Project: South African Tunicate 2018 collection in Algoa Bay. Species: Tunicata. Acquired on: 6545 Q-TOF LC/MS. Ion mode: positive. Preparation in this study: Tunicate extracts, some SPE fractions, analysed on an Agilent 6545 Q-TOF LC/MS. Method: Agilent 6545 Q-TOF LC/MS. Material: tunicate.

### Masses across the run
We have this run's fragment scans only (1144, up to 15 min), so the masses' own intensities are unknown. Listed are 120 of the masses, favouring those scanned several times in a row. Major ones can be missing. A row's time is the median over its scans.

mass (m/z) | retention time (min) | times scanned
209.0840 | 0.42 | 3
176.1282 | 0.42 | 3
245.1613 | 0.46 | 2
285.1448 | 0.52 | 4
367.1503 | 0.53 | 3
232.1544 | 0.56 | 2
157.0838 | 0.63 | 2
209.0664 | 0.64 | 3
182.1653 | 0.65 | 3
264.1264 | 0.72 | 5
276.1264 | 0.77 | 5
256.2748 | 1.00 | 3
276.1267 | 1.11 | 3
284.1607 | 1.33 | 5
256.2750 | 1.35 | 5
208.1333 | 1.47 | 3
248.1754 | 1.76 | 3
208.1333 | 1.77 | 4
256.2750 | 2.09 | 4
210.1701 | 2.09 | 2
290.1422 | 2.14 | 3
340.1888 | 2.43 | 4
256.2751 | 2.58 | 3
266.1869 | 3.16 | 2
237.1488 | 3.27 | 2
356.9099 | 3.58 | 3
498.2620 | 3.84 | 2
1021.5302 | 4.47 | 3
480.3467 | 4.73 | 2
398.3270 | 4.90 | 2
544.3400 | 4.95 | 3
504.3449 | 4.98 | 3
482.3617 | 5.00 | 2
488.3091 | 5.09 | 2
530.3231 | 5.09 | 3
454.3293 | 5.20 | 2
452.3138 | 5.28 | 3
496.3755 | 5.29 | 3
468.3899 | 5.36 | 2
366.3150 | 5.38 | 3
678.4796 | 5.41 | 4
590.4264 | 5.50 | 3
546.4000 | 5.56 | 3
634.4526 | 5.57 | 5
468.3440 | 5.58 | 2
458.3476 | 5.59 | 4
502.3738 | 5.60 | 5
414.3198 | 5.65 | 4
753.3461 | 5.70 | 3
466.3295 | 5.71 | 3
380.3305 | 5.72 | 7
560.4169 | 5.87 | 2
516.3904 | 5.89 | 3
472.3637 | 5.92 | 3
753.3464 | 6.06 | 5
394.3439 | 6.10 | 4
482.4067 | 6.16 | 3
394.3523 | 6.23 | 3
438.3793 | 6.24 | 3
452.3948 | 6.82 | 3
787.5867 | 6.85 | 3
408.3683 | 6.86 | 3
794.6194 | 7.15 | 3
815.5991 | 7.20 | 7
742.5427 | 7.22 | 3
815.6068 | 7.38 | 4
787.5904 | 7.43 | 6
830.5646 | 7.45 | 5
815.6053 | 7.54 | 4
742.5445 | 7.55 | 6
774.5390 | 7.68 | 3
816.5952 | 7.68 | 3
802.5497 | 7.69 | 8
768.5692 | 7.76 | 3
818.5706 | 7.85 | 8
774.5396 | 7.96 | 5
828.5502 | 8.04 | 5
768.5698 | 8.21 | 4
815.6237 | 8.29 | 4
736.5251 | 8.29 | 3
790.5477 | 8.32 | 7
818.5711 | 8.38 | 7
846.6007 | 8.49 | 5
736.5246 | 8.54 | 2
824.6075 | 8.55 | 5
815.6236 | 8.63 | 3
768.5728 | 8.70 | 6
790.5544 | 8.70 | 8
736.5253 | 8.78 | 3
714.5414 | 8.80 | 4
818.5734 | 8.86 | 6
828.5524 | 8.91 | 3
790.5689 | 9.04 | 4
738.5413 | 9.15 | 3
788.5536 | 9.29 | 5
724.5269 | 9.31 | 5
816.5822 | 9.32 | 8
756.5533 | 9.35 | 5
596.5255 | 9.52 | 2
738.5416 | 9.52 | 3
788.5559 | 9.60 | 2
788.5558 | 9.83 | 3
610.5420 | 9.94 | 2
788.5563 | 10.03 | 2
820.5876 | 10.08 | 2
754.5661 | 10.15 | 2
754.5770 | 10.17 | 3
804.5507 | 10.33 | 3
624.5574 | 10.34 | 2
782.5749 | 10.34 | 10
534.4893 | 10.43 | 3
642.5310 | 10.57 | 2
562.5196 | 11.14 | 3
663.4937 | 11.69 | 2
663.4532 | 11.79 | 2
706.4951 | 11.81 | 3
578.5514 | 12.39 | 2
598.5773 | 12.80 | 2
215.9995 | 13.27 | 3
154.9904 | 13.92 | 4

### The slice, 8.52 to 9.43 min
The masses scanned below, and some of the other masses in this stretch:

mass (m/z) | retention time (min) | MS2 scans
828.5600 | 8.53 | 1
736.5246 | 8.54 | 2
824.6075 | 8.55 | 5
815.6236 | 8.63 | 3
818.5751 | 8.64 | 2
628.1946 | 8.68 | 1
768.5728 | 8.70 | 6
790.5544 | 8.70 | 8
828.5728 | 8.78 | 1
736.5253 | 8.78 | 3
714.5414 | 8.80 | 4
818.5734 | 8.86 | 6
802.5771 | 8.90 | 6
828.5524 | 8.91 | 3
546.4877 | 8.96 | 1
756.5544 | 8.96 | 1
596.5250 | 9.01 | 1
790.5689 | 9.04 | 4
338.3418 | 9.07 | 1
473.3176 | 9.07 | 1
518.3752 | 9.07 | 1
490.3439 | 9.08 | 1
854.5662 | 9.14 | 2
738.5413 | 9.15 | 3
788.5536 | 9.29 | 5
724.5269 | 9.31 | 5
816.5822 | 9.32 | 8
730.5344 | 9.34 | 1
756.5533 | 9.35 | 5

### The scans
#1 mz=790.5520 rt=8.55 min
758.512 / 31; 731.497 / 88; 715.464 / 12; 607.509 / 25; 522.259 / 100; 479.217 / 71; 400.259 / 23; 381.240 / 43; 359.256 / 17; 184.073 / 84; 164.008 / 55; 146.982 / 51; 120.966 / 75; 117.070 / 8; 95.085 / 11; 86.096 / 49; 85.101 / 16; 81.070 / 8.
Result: Small ions: 117.070 C9H9+, 95.085 C7H11+, 86.096 C5H12N+, 85.101 C6H13+, 81.070 C6H9+.

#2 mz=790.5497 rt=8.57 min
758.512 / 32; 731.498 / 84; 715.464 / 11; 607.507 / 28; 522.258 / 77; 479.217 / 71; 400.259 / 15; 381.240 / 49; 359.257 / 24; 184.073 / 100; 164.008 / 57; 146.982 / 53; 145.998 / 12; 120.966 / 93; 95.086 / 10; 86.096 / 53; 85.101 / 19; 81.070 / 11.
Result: Small ions: 95.086 C7H11+, 86.096 C5H12N+, 85.101 C6H13+, 81.070 C6H9+.

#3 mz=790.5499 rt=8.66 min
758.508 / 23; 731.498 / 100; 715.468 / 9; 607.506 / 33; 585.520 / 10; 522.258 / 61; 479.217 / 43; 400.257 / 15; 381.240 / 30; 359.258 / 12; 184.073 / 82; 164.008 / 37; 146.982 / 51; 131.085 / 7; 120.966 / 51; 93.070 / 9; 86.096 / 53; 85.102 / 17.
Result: Small ions: 131.085 C10H11+, 93.070 C7H9+, 86.096 C5H12N+, 85.102 C6H13+.

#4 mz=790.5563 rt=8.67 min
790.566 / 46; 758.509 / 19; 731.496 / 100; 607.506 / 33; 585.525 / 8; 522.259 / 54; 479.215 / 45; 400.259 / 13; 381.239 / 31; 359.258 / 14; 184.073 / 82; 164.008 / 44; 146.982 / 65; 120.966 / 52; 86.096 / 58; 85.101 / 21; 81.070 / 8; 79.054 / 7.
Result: Small ions: 86.096 C5H12N+, 85.101 C6H13+, 81.070 C6H9+, 79.054 C6H7+.

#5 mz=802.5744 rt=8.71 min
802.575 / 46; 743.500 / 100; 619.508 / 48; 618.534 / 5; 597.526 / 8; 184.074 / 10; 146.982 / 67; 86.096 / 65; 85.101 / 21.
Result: Ion formula probably C45H82NNaO7P+.
Peak formulas, by exact mass: 85.101: C6H13+; 86.096: C5H12N+; 146.982: C2H5NaO4P+; 597.526: C40H69O3+; 743.500: C42H73NaO7P+ (loss of C3H9N); 802.575: C45H82NNaO7P+ precursor

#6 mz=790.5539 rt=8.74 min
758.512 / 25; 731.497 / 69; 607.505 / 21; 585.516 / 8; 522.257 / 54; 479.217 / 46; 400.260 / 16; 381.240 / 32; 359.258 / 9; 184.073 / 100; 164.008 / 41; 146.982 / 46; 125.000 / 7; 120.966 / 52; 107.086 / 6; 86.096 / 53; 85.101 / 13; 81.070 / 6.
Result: Ion formula probably C42H81NO10P+. This scan alone may not settle the call. Confidence 0.53.
Peak formulas, by exact mass: 81.070: C6H9+; 85.101: C6H13+; 86.096: C5H12N+; 107.086: C8H11+; 125.000: C2H6O4P+; 184.073: C5H15NO4P+; 359.258: C23H35O3+; 381.240: C18H38O6P+; 400.260: C21H39NO4P+; 522.257: C24H43O10P+•; 758.512: C41H75O10P+•

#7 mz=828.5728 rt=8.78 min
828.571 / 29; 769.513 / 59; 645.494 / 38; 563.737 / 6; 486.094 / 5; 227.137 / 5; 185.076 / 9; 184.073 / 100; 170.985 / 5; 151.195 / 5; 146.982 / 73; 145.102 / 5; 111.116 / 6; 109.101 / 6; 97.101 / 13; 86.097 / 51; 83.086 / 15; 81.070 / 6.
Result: Small ions: 111.116 C8H15+, 109.101 C8H13+, 97.101 C7H13+, 86.097 C5H12N+, 83.086 C6H11+, 81.070 C6H9+.

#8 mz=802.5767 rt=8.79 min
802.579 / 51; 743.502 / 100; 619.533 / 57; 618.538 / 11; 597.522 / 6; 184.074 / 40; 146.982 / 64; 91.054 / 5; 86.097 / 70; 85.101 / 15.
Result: Losses from the precursor: C3H9N to 743.502. Small ions: 86.097 C5H12N+, 85.101 C6H13+.

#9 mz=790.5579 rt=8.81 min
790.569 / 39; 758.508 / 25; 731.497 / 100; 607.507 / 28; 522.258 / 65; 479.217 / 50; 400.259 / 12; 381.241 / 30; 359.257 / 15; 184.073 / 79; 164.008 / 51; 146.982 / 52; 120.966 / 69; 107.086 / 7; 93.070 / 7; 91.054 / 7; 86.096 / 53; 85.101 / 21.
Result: Ion formula probably C42H81NO10P+. This scan alone may not settle the call. Confidence 0.71.
Peak formulas, by exact mass: 85.101: C6H13+; 86.096: C5H12N+; 91.054: C7H7+; 93.070: C7H9+; 107.086: C8H11+; 184.073: C5H15NO4P+; 359.257: C23H35O3+; 400.259: C21H39NO4P+; 522.258: C24H43O10P+•; 758.508: C41H75O10P+•

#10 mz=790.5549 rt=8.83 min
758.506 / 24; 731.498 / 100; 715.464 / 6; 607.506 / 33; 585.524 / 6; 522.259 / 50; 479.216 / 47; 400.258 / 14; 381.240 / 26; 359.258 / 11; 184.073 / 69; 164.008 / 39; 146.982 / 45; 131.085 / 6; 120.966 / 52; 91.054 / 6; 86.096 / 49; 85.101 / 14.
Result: Ion formula probably C42H81NO10P+. This scan alone may not settle the call. Confidence 0.71.
Peak formulas, by exact mass: 85.101: C6H13+; 86.096: C5H12N+; 91.054: C7H7+; 131.085: C10H11+; 184.073: C5H15NO4P+; 359.258: C23H35O3+; 522.259: C24H43O10P+•; 585.524: C39H69O3+; 758.506: C41H75O10P+•

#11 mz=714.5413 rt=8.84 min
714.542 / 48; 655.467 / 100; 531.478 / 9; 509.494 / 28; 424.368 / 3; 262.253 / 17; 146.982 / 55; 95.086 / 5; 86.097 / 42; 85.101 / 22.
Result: [M+Na]+ of LPC 30:0, C38H78NO7P. Confidence 0.96.
Peak formulas, by exact mass: 85.101: C6H13+; 86.097: C5H12N+; 95.086: C7H11+; 146.982: C2H5NaO4P+; 262.253: C18H32N+; 509.494: C33H65O3+; 655.467: C35H69NaO7P+ (loss of C3H9N); 714.542: C38H78NNaO7P+ precursor

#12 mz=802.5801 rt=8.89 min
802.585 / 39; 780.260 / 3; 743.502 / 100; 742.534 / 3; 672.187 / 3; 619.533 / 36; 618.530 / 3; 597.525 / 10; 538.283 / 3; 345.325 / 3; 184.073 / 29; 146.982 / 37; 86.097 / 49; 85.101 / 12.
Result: Small ions: 86.097 C5H12N+, 85.101 C6H13+.

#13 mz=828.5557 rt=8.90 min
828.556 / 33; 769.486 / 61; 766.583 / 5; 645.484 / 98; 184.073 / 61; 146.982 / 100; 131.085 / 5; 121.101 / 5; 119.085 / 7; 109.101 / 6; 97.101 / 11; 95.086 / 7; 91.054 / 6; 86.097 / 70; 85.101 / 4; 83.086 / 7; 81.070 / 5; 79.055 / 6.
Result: C46H80NNaO8P+; most likely C46H80NO8P as [M+Na]+. No structure assigned. Confidence 0.82. Class: Glycerophospholipids.
Peak formulas, by exact mass: 79.055: C6H7+; 81.070: C6H9+; 83.086: C6H11+; 86.097: C5H12N+; 91.054: C7H7+; 95.086: C7H11+; 97.101: C7H13+; 109.101: C8H13+; 119.085: C9H11+; 121.101: C9H13+; 131.085: C10H11+; 146.982: C2H5NaO4P+; 828.556: C46H80NNaO8P+ precursor

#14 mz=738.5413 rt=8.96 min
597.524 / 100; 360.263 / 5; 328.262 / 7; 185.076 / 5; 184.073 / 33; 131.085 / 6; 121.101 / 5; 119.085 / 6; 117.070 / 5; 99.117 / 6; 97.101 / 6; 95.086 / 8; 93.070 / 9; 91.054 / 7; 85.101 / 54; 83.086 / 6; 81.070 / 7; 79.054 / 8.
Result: Ion formula probably C42H77NO7P+. Confidence 0.83. Class: Glycerophospholipids.
Peak formulas, by exact mass: 79.054: C6H7+; 81.070: C6H9+; 83.086: C6H11+; 85.101: C6H13+; 91.054: C7H7+; 93.070: C7H9+; 95.086: C7H11+; 97.101: C7H13+; 99.117: C7H15+; 117.070: C9H9+; 119.085: C9H11+; 121.101: C9H13+; 131.085: C10H11+; 184.073: C5H15NO4P+; 328.262: C22H34NO+; 597.524: C40H69O3+

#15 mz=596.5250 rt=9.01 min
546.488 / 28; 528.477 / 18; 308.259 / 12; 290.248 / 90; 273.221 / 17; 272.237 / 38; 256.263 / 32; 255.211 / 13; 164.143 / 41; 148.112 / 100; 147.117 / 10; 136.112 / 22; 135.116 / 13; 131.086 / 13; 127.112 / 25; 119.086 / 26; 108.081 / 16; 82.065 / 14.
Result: Ion formula probably C36H70NO5+. Confidence 0.78.
Peak formulas, by exact mass: 82.065: C5H8N+; 108.081: C7H10N+; 119.086: C9H11+; 127.112: C8H15O+; 131.086: C10H11+; 135.116: C10H15+; 136.112: C9H14N+; 147.117: C11H15+; 148.112: C10H14N+; 164.143: C11H18N+; 255.211: C19H27+; 256.263: C16H34NO+; 272.237: C19H30N+; 273.221: C19H29O+; 290.248: C19H32NO+; 308.259: C19H34NO2+; 528.477: C35H62NO2+; 546.488: C35H64NO3+

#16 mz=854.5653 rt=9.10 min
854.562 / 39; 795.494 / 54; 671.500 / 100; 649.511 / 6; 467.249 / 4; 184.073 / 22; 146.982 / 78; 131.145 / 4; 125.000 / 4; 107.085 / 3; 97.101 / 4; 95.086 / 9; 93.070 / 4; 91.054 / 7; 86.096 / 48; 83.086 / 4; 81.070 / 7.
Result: C48H82NNaO8P+; most likely C48H82NO8P as [M+Na]+. No structure assigned. Confidence 0.94. Class: Glycerophospholipids.
Peak formulas, by exact mass: 81.070: C6H9+; 86.096: C5H12N+; 91.054: C7H7+; 95.086: C7H11+; 146.982: C2H5NaO4P+; 795.494: C45H73NaO8P+ (loss of C3H9N); 854.562: C48H82NNaO8P+ precursor

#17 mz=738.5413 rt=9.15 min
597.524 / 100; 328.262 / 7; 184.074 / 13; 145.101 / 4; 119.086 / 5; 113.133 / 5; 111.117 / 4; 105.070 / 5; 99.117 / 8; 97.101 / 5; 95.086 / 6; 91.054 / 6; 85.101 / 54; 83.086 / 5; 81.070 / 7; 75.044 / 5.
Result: Ion formula probably C42H77NO7P+. Confidence 0.83.
Peak formulas, by exact mass: 75.044: C3H7O2+; 81.070: C6H9+; 83.086: C6H11+; 85.101: C6H13+; 91.054: C7H7+; 95.086: C7H11+; 97.101: C7H13+; 99.117: C7H15+; 105.070: C8H9+; 113.133: C8H17+; 119.086: C9H11+; 184.074: C5H15NO4P+; 328.262: C22H34NO+; 597.524: C40H69O3+

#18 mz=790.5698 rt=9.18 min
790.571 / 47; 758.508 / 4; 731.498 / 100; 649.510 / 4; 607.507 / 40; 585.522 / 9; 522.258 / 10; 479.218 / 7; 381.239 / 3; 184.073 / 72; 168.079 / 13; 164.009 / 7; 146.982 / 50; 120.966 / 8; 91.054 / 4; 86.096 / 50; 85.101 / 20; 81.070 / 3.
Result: C44H82NNaO7P+; most likely C44H82NO7P as [M+Na]+. No structure assigned. Confidence 0.75. Class: Glycerophospholipids.
Peak formulas, by exact mass: 85.101: C6H13+; 86.096: C5H12N+; 91.054: C7H7+; 146.982: C2H5NaO4P+; 164.009: C2H8NNaO4P+; 479.218: C23H37NaO7P+; 522.258: C25H42NNaO7P+; 731.498: C41H73NaO7P+ (loss of C3H9N); 790.571: C44H82NNaO7P+ precursor

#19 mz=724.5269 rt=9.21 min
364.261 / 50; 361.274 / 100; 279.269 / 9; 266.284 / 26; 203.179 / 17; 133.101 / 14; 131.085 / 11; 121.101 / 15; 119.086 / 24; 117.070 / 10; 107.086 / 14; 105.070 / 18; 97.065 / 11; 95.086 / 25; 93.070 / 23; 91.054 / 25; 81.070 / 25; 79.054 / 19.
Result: C41H75NO7P+; most likely C41H74NO7P as [M+H]+. No structure assigned. Confidence 0.98. Class: Glycerophospholipids.
Peak formulas, by exact mass: 79.054: C6H7+; 81.070: C6H9+; 91.054: C7H7+; 93.070: C7H9+; 95.086: C7H11+; 97.065: C6H9O+; 105.070: C8H9+; 107.086: C8H11+; 117.070: C9H9+; 119.086: C9H11+; 121.101: C9H13+; 131.085: C10H11+; 133.101: C10H13+; 203.179: C15H23+; 266.284: C18H36N+; 279.269: C19H35O+; 361.274: C23H37O3+

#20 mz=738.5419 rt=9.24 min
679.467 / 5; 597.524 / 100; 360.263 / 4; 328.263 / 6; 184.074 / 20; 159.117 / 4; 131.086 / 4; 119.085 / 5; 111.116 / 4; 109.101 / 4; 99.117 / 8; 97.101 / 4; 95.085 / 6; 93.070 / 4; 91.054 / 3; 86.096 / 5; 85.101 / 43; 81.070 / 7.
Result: Ion formula probably C42H77NO7P+. Confidence 0.83. Class: Glycerophospholipids.
Peak formulas, by exact mass: 81.070: C6H9+; 85.101: C6H13+; 86.096: C5H12N+; 95.085: C7H11+; 97.101: C7H13+; 99.117: C7H15+; 109.101: C8H13+; 119.085: C9H11+; 131.086: C10H11+; 184.074: C5H15NO4P+; 328.263: C22H34NO+; 597.524: C40H69O3+; 679.467: C39H68O7P+ (loss of C3H9N)

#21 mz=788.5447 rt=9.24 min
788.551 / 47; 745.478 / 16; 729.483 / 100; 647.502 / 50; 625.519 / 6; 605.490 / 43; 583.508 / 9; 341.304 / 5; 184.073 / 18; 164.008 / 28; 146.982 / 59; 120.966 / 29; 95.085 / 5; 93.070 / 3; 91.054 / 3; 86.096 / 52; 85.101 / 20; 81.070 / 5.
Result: Small ions: 86.096 C5H12N+, 85.101 C6H13+, 81.070 C6H9+.

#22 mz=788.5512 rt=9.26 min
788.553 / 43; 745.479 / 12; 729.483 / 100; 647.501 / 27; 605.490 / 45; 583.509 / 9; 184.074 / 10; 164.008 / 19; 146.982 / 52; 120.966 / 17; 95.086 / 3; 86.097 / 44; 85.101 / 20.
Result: C44H80NNaO7P+; most likely C44H80NO7P as [M+Na]+. No structure assigned. Confidence 0.79. Class: Glycerophospholipids. This scan alone may not settle the call.
Peak formulas, by exact mass: 85.101: C6H13+; 86.097: C5H12N+; 146.982: C2H5NaO4P+; 164.008: C2H8NNaO4P+; 729.483: C41H71NaO7P+ (loss of C3H9N); 788.553: C44H80NNaO7P+ precursor

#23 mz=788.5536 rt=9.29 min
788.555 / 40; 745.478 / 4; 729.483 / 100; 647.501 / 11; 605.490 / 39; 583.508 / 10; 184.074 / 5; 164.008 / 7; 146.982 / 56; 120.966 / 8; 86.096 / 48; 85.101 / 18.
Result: C44H80NNaO7P+; most likely C44H80NO7P as [M+Na]+. No structure assigned. Confidence 0.88.
Peak formulas, by exact mass: 85.101: C6H13+; 86.096: C5H12N+; 146.982: C2H5NaO4P+; 164.008: C2H8NNaO4P+; 729.483: C41H71NaO7P+ (loss of C3H9N); 788.555: C44H80NNaO7P+ precursor

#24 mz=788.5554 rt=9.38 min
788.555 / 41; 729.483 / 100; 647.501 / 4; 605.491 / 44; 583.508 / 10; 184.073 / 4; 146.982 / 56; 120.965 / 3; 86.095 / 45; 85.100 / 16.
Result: C44H80NNaO7P+; most likely C44H80NO7P as [M+Na]+. No structure assigned. Confidence 0.88. Class: Glycerophospholipids.
Peak formulas, by exact mass: 146.982: C2H5NaO4P+; 729.483: C41H71NaO7P+ (loss of C3H9N); 788.555: C44H80NNaO7P+ precursor

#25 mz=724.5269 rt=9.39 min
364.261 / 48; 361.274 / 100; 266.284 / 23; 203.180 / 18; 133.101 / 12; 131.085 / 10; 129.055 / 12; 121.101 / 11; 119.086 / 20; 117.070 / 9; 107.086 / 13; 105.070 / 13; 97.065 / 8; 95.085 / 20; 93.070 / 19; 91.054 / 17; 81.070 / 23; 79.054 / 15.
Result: A weak lead: PE O-36:5, C41H74NO7P, [M+H]+. Confidence 0.55.
Peak formulas, by exact mass: 79.054: C6H7+; 81.070: C6H9+; 91.054: C7H7+; 93.070: C7H9+; 95.085: C7H11+; 97.065: C6H9O+; 105.070: C8H9+; 107.086: C8H11+; 117.070: C9H9+; 119.086: C9H11+; 121.101: C9H13+; 129.055: C6H9O3+; 131.085: C10H11+; 133.101: C10H13+; 203.180: C15H23+; 266.284: C18H36N+; 361.274: C23H37O3+

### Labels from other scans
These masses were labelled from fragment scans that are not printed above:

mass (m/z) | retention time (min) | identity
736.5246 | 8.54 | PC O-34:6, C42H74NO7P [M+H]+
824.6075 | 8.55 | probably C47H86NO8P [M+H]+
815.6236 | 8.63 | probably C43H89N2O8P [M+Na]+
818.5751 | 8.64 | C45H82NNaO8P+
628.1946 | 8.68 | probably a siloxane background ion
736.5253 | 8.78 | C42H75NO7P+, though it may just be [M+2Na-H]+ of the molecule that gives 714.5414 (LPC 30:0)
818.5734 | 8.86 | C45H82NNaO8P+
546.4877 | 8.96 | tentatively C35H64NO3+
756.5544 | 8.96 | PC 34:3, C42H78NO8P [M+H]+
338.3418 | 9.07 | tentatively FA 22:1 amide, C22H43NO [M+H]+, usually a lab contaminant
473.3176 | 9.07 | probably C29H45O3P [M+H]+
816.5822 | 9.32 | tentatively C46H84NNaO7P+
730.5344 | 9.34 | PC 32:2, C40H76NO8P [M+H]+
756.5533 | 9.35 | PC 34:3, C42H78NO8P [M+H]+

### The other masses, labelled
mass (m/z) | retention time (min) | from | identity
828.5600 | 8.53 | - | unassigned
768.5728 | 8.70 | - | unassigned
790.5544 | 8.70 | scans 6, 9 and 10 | tentatively C42H81NO10P+
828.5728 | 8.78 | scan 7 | unassigned
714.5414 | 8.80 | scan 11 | LPC 30:0, C38H78NO7P [M+Na]+
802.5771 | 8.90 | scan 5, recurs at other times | tentatively C45H82NNaO7P+ (perhaps background, or a peak's tail)
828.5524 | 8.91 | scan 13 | probably C46H80NO8P [M+Na]+
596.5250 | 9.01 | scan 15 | tentatively C36H70NO5+
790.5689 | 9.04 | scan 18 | probably C44H82NO7P [M+Na]+
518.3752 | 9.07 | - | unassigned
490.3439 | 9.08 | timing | probably [M+NH4]+ of the molecule that gives 473.3176 (C29H45O3P)
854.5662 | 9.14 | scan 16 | probably C48H82NO8P [M+Na]+
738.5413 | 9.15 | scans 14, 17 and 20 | tentatively C42H77NO7P+
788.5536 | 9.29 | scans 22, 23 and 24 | probably C44H80NO7P [M+Na]+
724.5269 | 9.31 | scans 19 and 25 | tentatively PE O-36:5, C41H74NO7P [M+H]+

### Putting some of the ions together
- At 9.07 min, 2 masses probably come from one molecule, C29H45O3P: 473.3176 [M+H]+ and 490.3439 [M+NH4]+.